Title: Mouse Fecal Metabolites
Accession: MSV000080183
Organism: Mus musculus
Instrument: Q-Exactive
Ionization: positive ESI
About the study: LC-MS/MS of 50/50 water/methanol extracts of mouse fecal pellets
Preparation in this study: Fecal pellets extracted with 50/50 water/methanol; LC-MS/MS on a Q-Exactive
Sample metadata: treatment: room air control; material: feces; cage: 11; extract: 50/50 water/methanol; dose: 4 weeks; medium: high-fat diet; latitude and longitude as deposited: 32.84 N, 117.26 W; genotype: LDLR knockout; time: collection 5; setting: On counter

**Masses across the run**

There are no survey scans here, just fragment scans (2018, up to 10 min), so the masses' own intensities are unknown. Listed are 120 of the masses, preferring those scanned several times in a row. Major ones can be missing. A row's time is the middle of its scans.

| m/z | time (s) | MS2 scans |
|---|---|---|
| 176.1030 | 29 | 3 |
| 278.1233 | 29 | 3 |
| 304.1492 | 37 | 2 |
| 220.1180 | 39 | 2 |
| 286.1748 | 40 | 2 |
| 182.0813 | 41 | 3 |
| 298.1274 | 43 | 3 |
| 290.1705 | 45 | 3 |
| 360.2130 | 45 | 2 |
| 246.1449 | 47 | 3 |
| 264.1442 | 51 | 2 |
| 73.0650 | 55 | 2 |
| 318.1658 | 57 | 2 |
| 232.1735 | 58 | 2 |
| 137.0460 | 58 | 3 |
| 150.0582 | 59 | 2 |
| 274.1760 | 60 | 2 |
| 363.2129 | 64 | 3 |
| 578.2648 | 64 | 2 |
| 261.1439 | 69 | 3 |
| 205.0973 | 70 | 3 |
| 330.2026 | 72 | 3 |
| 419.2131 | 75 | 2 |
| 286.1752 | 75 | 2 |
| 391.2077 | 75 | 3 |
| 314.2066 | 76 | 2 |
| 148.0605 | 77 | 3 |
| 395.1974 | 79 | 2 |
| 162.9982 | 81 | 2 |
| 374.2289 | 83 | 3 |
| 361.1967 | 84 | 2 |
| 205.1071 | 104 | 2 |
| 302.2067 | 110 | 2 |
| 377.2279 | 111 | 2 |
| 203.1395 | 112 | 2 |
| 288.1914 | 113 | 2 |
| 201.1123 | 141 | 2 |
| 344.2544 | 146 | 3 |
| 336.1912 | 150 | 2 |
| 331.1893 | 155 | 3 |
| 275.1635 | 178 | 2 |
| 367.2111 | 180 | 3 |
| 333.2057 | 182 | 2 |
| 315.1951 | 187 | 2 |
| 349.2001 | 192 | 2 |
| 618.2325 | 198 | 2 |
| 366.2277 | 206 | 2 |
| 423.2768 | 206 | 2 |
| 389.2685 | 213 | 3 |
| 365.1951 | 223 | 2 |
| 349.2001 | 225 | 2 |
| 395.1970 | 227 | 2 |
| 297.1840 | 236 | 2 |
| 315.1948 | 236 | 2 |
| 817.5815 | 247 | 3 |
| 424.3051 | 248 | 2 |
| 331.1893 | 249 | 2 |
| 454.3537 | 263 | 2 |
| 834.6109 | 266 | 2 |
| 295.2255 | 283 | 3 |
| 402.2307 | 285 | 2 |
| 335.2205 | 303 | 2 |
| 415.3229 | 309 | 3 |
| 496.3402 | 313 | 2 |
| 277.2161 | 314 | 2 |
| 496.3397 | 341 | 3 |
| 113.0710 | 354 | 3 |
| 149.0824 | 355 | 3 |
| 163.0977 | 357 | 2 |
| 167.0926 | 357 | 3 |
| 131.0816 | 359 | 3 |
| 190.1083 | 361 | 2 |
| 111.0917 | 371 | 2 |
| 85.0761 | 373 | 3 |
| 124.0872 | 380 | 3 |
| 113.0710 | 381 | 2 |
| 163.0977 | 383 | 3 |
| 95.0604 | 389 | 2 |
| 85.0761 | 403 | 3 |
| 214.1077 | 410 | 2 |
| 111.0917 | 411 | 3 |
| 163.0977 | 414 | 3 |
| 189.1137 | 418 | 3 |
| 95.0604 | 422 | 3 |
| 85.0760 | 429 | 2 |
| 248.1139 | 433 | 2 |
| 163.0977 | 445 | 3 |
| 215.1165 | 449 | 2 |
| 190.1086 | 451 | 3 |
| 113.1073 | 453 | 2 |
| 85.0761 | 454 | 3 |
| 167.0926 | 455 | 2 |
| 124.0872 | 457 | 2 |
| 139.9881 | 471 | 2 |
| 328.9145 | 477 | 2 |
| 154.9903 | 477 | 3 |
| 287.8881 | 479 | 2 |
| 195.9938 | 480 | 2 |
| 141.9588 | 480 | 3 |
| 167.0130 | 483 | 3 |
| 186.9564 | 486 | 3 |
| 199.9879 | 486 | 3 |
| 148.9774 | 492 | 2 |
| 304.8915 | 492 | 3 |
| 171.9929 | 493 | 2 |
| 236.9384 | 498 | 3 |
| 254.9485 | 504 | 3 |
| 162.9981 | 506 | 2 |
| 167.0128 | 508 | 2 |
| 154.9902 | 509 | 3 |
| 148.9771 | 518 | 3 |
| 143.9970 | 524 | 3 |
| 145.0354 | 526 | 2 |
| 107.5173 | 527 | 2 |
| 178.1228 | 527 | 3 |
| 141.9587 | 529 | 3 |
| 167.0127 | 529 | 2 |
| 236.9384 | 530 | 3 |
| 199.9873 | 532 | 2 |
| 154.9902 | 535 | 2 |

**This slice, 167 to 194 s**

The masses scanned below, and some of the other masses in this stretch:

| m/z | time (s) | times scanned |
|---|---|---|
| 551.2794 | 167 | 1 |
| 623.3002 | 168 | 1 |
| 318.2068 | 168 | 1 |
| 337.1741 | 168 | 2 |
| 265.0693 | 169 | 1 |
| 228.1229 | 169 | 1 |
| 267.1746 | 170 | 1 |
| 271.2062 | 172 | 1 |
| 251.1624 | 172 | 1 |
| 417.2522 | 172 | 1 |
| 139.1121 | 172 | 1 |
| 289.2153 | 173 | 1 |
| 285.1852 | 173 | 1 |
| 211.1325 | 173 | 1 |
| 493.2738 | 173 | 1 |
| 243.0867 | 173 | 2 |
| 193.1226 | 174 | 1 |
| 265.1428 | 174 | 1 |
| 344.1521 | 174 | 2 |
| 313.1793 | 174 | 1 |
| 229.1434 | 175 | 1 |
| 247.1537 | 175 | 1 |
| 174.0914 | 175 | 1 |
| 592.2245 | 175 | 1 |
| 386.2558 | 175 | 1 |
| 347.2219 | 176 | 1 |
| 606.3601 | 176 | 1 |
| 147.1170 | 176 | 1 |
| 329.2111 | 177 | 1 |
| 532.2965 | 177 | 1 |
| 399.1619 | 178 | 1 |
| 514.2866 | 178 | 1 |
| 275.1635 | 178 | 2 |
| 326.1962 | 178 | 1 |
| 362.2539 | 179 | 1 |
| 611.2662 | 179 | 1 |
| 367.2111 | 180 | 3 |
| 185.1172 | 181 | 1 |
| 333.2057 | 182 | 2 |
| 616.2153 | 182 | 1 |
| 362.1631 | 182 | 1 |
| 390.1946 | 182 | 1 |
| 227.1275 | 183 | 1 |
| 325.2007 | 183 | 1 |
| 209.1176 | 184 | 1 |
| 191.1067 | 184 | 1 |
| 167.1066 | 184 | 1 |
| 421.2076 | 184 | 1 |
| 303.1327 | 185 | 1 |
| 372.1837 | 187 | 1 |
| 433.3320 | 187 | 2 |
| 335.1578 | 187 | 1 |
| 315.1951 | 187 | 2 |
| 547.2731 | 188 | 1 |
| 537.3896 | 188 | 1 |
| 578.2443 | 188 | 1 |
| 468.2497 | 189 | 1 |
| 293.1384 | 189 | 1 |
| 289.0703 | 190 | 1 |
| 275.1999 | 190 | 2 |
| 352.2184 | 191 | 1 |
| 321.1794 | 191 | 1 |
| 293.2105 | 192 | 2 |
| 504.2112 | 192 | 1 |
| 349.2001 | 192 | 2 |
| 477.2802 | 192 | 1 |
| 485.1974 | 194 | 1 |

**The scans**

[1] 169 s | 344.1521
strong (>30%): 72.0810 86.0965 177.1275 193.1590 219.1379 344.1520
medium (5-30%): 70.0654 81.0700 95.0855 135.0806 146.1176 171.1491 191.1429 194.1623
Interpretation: Ion C16H26NO5S+, likely [M+H]+ of C16H25NO5S; structure open. Confidence 0.74.

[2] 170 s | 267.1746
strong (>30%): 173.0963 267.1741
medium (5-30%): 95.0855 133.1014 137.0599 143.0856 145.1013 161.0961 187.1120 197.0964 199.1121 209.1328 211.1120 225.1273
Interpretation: Fragment formulas: 173.0963 C12H13O+, 143.0856 C11H11+. Ion formula C19H23O+; adduct and structure open. Confidence 0.99.

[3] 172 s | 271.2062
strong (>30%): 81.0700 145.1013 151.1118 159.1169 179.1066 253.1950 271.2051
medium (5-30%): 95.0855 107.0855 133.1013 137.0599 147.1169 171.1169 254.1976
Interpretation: Fragment formulas: 253.1950 C19H25+, 159.1169 C12H15+, 151.1118 C10H15O+, 145.1013 C11H13+. Precursor ion composition C19H27O+; no structure assigned.

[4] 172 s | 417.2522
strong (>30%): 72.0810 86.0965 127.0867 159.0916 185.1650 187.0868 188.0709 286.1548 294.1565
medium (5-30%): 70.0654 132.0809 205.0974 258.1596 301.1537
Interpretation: Tentatively CC(C)CC(NC(=O)C(N)C(C)C)C(=O)NC(Cc1c[nH]c2ccccc12)C(=O)O or a related isomer (C22H32N4O4, [M+H]+). Confidence 0.52. Likely class: Polypeptides.
Structure candidates for C22H32N4O4 [M+H]+, most likely first:
  CC(C)CC(NC(=O)C(N)C(C)C)C(=O)NC(Cc1c[nH]c2ccccc12)C(=O)O, p=0.14
  CCC(C)C(NC(=O)C(N)C(C)C)C(=O)NC(Cc1c[nH]c2ccccc12)C(=O)O, p=0.05
  not listed, p=0.81

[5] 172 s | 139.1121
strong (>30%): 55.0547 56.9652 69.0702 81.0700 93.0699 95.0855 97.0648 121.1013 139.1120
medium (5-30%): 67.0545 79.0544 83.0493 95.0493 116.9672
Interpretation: Ion formula C9H15O+; adduct and structure open. Confidence 1.00.

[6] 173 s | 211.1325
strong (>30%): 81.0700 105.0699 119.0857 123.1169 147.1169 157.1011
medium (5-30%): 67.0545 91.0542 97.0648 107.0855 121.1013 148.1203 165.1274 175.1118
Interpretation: Ion formula C12H19O3+; adduct and structure open. Possibly formed in the source. Confidence 1.00.

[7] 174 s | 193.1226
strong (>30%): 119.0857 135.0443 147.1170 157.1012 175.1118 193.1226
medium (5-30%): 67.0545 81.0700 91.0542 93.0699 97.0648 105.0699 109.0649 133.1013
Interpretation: Ion formula C12H17O2+; adduct and structure open. Possibly formed in the source. Confidence 1.00.

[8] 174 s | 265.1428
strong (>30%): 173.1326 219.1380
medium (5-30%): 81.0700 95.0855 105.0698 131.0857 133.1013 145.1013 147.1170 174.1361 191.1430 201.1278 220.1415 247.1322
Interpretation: Ion C15H21O4+, likely [M+H]+ of C15H20O4; structure open. Confidence 0.98.
Structure candidates for C15H20O4 [M+H]+, most likely first:
  C=C1C(=O)OCC1CC=C(C)CC1CC(C)C(=O)O1, p=0.22
  coriolopsin B, CC1(C)CC2=C(C(=O)O)C3CCC(C)(OC3=O)C2C1, p=0.03
  not listed, p=0.75

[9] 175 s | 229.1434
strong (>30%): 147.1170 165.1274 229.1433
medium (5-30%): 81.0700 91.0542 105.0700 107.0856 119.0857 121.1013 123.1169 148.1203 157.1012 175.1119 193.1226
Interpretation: Ion formula C12H21O4+; adduct and structure open. Confidence 1.00.

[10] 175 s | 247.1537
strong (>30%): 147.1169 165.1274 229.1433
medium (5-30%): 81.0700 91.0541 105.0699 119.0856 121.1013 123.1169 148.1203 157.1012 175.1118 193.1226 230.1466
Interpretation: Peaks explained: 229.1433 C12H21O4+, 147.1169 C11H15+. Ion C12H23O5+, likely [M+H]+ of C12H22O5; structure open. Confidence 0.99.
Structure candidates for C12H22O5 [M+H]+, most likely first:
  3-hydroxydodecanedioic acid, O=C(O)CCCCCCCCC(O)CC(=O)O, p=0.43
  6-hydroxydodecanedioic acid, O=C(O)CCCCCC(O)CCCCC(=O)O, p=0.08
  5-hydroxydodecanedioic acid, O=C(O)CCCCCCC(O)CCCC(=O)O, p=0.05
  not listed, p=0.44

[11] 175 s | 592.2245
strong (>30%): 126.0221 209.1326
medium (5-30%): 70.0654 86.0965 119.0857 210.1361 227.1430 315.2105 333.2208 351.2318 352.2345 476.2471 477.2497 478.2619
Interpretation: Ion formula C26H42NO10S2+; adduct and structure open. Confidence 0.90. Likely class: Steroids and steroid derivatives.

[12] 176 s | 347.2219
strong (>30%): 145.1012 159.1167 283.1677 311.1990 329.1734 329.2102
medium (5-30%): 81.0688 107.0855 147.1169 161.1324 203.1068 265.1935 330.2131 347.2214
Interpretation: Fragment formulas: 329.2102 C21H29O3+, 311.1990 C21H27O2+. Ion C21H31O4+, likely [M+H]+ of C21H30O4; structure open. Confidence 0.82.

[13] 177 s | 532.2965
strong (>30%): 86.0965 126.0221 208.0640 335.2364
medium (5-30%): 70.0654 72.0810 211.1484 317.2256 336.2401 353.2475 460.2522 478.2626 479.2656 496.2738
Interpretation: Assigned product ions: 335.2364 C24H31O+, 208.0640 C7H14NO4S+, 126.0221 C2H8NO3S+, 86.0965 C5H12N+. Ion C26H46NO8S+, likely [M+H]+ of C26H45NO8S; structure open. Confidence 0.94. Likely class: Steroids and steroid derivatives.
Structure candidates for C26H45NO8S [M+H]+, most likely first:
  CC(CCC(=O)NCCS(=O)(=O)O)C1CCC2(O)C3C(O)CC4CC(O)CC(O)C4(C)C3CCC12C, p=0.04
  CC(CCC(=O)NCCS(=O)(=O)O)C1CCC2C3C(O)C(O)C4CC(O)CCC4(C)C3CC(O)C12C (in silico), p=0.03
  CC(CCC(=O)NCCS(=O)(=O)O)C1C(O)CC2C3C(O)C(O)C4CC(O)CCC4(C)C3CCC21C (in silico), p=0.03
  not listed, p=0.90

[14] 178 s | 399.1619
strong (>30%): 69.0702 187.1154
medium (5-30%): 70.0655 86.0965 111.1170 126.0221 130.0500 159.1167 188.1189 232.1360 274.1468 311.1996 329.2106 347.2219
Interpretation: By mass alone: 130.0500 C5H8NO3+, 111.1170 C8H15+, 86.0965 C5H12N+, 70.0655 C4H8N+, 69.0702 C5H9+. Formula: undetermined. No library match.

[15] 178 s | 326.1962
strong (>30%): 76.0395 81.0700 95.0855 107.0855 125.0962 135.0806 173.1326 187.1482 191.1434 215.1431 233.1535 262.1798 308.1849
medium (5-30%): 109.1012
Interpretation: Assigned ions: 308.1849 C17H26NO4+, 233.1535 C15H21O2+. Ion formula C17H28NO5+; adduct and structure open. Confidence 0.98.

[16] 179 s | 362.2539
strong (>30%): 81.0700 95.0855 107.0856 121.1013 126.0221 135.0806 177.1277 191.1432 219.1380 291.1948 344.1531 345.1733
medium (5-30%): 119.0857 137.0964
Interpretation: Ion formula C18H36NO6+; adduct and structure open. This scan alone may not settle the call. Confidence 0.95.

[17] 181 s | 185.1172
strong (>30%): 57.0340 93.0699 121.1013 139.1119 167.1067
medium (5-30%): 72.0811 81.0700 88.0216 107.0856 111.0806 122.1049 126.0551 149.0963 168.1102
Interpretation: Fragments: 167.1067 C10H15O2+, 139.1119 C9H15O+, 93.0699 C7H9+, 57.0340 C3H5O+. Ion formula C10H17O3+; adduct and structure open. Confidence 0.99.

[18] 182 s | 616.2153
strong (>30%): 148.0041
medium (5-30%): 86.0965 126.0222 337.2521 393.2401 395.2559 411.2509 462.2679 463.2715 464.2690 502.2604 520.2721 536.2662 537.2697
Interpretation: By mass alone: 86.0965 C5H12N+. Possible markers: 86.0965 (leucine or isoleucine immonium). Formula: undetermined. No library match.

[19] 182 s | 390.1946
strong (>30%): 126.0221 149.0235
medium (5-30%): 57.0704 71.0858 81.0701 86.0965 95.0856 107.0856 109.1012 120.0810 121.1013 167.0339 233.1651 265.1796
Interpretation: By mass alone: 120.0810 C8H10N+, 95.0856 C7H11+, 86.0965 C5H12N+, 81.0701 C6H9+, 71.0858 C5H11+. Possible markers: 120.0810 (phenylalanine immonium), 86.0965 (leucine or isoleucine immonium). Ranked ion formulas (unconfirmed): C18H32NO6S+, score 0.51. The first would be C18H31NO6S as [M+H]+. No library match.

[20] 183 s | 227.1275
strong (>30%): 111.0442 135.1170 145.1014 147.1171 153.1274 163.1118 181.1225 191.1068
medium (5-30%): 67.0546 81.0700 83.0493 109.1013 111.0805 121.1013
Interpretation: Ion formula C12H19O4+; adduct and structure open. Possibly formed in the source. Confidence 1.00.

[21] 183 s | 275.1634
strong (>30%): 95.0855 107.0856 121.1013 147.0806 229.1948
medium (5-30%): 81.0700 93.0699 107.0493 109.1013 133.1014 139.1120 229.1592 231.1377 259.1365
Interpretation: Losses from the precursor: CH2O2 to 229.1592. By mass alone: 109.1013 C8H13+, 107.0856 C8H11+, 95.0855 C7H11+, 93.0699 C7H9+, 81.0700 C6H9+. Formula: undetermined. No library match.

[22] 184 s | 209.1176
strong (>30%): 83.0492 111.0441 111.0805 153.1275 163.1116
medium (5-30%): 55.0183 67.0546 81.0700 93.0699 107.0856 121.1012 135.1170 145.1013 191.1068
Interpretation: Assigned product ions: 111.0441 C6H7O2+, 83.0492 C5H7O+. Ion formula C12H17O3+; adduct and structure open. Possibly formed in the source. Confidence 1.00.

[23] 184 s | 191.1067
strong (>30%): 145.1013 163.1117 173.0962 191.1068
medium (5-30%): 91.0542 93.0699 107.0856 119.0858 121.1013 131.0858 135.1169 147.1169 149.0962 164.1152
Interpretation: Ion formula C12H15O2+; adduct and structure open. Confidence 1.00.

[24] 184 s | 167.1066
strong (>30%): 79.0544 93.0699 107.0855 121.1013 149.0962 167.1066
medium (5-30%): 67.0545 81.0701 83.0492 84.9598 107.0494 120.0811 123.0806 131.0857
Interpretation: Fragments: 149.0962 C10H13O+, 107.0855 C8H11+, 93.0699 C7H9+. Level 4: C10H15O2+.

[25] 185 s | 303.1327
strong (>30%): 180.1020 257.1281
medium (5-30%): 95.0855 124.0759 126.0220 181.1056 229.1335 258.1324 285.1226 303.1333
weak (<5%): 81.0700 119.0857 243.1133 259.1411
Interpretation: Losses from the precursor: H2O to 285.1226, CH2O2 to 257.1281, C2H2O3 to 229.1335. Ion C16H19N2O4+, likely [M+H]+ of C16H18N2O4; structure open. Confidence 0.89.
Structure candidates for C16H18N2O4 [M+H]+, most likely first:
  C=CC1=C(C)C(=CC2=C(C)C(CCC(=O)O)C(=O)N2)NC1=O, p=0.17
  not listed, p=0.83

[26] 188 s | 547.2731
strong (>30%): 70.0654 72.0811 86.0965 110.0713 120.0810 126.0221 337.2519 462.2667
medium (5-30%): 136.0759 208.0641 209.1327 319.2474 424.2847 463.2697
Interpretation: By mass alone: 120.0810 C8H10N+, 86.0965 C5H12N+, 72.0811 C4H10N+, 70.0654 C4H8N+. Possible markers: 120.0810 (phenylalanine immonium), 86.0965 (leucine or isoleucine immonium), 70.0654 (proline immonium). Formula: undetermined. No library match.

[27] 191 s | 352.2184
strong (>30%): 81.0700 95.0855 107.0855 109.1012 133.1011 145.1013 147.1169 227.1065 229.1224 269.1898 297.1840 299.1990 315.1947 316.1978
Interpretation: Likely calcium adduct ion: CaC15H38NO3S+. Confidence 0.51.

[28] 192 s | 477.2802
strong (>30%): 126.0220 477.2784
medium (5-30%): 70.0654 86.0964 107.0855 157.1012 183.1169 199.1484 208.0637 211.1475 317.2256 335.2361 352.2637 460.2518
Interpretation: Losses from the precursor: NH3 to 460.2518. By mass alone: 157.1012 C12H13+, 107.0855 C8H11+, 86.0964 C5H12N+, 70.0654 C4H8N+. Possible markers: 86.0964 (leucine or isoleucine immonium), 70.0654 (proline immonium). Ranked ion formulas (unconfirmed): C26H41N2O4S+, score 0.16. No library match. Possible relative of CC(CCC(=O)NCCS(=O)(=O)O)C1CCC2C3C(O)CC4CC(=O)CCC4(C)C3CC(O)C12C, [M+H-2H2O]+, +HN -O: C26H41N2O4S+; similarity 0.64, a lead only.

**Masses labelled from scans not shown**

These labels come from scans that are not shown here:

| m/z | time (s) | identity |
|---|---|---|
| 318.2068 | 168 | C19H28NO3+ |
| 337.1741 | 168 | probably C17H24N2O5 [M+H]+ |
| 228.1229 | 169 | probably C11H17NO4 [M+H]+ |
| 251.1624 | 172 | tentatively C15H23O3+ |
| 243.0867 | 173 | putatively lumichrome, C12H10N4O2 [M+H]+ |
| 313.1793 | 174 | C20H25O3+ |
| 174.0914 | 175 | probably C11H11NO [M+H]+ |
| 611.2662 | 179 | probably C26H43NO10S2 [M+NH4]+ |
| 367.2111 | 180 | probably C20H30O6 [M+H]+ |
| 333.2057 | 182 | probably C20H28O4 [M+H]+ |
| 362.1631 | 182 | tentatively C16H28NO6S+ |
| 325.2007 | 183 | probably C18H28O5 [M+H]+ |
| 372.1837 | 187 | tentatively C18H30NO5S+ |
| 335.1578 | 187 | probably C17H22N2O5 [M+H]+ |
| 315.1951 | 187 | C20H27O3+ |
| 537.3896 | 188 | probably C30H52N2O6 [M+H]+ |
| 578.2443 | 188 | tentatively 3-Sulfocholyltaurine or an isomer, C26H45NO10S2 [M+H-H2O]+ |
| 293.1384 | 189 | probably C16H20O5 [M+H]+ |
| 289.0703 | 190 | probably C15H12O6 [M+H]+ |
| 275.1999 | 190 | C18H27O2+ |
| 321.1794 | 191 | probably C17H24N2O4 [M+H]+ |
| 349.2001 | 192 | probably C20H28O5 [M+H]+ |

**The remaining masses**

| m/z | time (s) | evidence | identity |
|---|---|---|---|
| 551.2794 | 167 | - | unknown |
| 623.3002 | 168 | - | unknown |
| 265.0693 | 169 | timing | probably [M+Na]+ of the molecule that gives 243.0867 (putatively lumichrome) |
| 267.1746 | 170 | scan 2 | C19H23O+ |
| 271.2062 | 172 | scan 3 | C19H27O+ |
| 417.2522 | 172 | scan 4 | tentatively CC(C)CC(NC(=O)C(N)C(C)C)C(=O)NC(Cc1c[nH]c2ccccc12)C(=O)O or an isomer, C22H32N4O4 [M+H]+ |
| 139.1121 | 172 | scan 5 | C9H15O+ |
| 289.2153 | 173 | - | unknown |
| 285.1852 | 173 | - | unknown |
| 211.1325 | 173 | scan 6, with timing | probably [M+H-2H2O]+ of the molecule that gives 247.1537 (C12H22O5) |
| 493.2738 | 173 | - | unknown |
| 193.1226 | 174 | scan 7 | C12H17O2+ |
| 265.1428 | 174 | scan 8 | probably C15H20O4 [M+H]+ |
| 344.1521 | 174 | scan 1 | probably C16H25NO5S [M+H]+ |
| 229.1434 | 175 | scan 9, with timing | probably [M+H-H2O]+ of the molecule that gives 247.1537 (C12H22O5) |
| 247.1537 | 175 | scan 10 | probably C12H22O5 [M+H]+ |
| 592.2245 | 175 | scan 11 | C26H42NO10S2+ |
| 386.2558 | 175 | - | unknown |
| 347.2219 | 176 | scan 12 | probably C21H30O4 [M+H]+ |
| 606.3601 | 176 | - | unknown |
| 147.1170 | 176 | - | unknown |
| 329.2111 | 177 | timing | probably [M+H-H2O]+ of the molecule that gives 347.2219 (C21H30O4) |
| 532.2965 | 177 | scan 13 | probably C26H45NO8S [M+H]+ |
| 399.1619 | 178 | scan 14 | unknown |
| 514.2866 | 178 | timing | probably [M+H-H2O]+ of the molecule that gives 532.2965 (C26H45NO8S) |
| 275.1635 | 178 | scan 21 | unknown |
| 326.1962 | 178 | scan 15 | C17H28NO5+ |
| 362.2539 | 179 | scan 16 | probably C18H36NO6+ |
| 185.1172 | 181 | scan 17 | C10H17O3+ |
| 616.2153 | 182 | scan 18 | unknown |
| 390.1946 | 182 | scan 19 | unknown |
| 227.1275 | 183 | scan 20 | C12H19O4+ |
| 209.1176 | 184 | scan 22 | C12H17O3+ |
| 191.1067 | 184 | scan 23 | C12H15O2+ |
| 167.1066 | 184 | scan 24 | C10H15O2+ |
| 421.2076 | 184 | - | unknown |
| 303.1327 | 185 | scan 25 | probably C16H18N2O4 [M+H]+ |
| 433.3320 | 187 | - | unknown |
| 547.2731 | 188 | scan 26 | unknown |
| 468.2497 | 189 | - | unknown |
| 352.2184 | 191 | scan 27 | probably a calcium adduct ion |
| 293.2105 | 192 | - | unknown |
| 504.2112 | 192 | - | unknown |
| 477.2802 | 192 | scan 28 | unknown |
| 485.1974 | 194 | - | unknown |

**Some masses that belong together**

- At 173 s, 2 masses probably come from one molecule, putatively lumichrome (C12H10N4O2): 243.0867 [M+H]+ and 265.0693 [M+Na]+.
- At 175 s, 3 masses probably come from one molecule, C12H22O5: 247.1537 [M+H]+, 229.1434 [M+H-H2O]+ and 211.1325 [M+H-2H2O]+.
- At 176 s, 2 masses probably come from one molecule, C21H30O4: 347.2219 [M+H]+ and 329.2111 [M+H-H2O]+.
- At 177 s, 2 masses probably come from one molecule, C26H45NO8S: 532.2965 [M+H]+ and 514.2866 [M+H-H2O]+.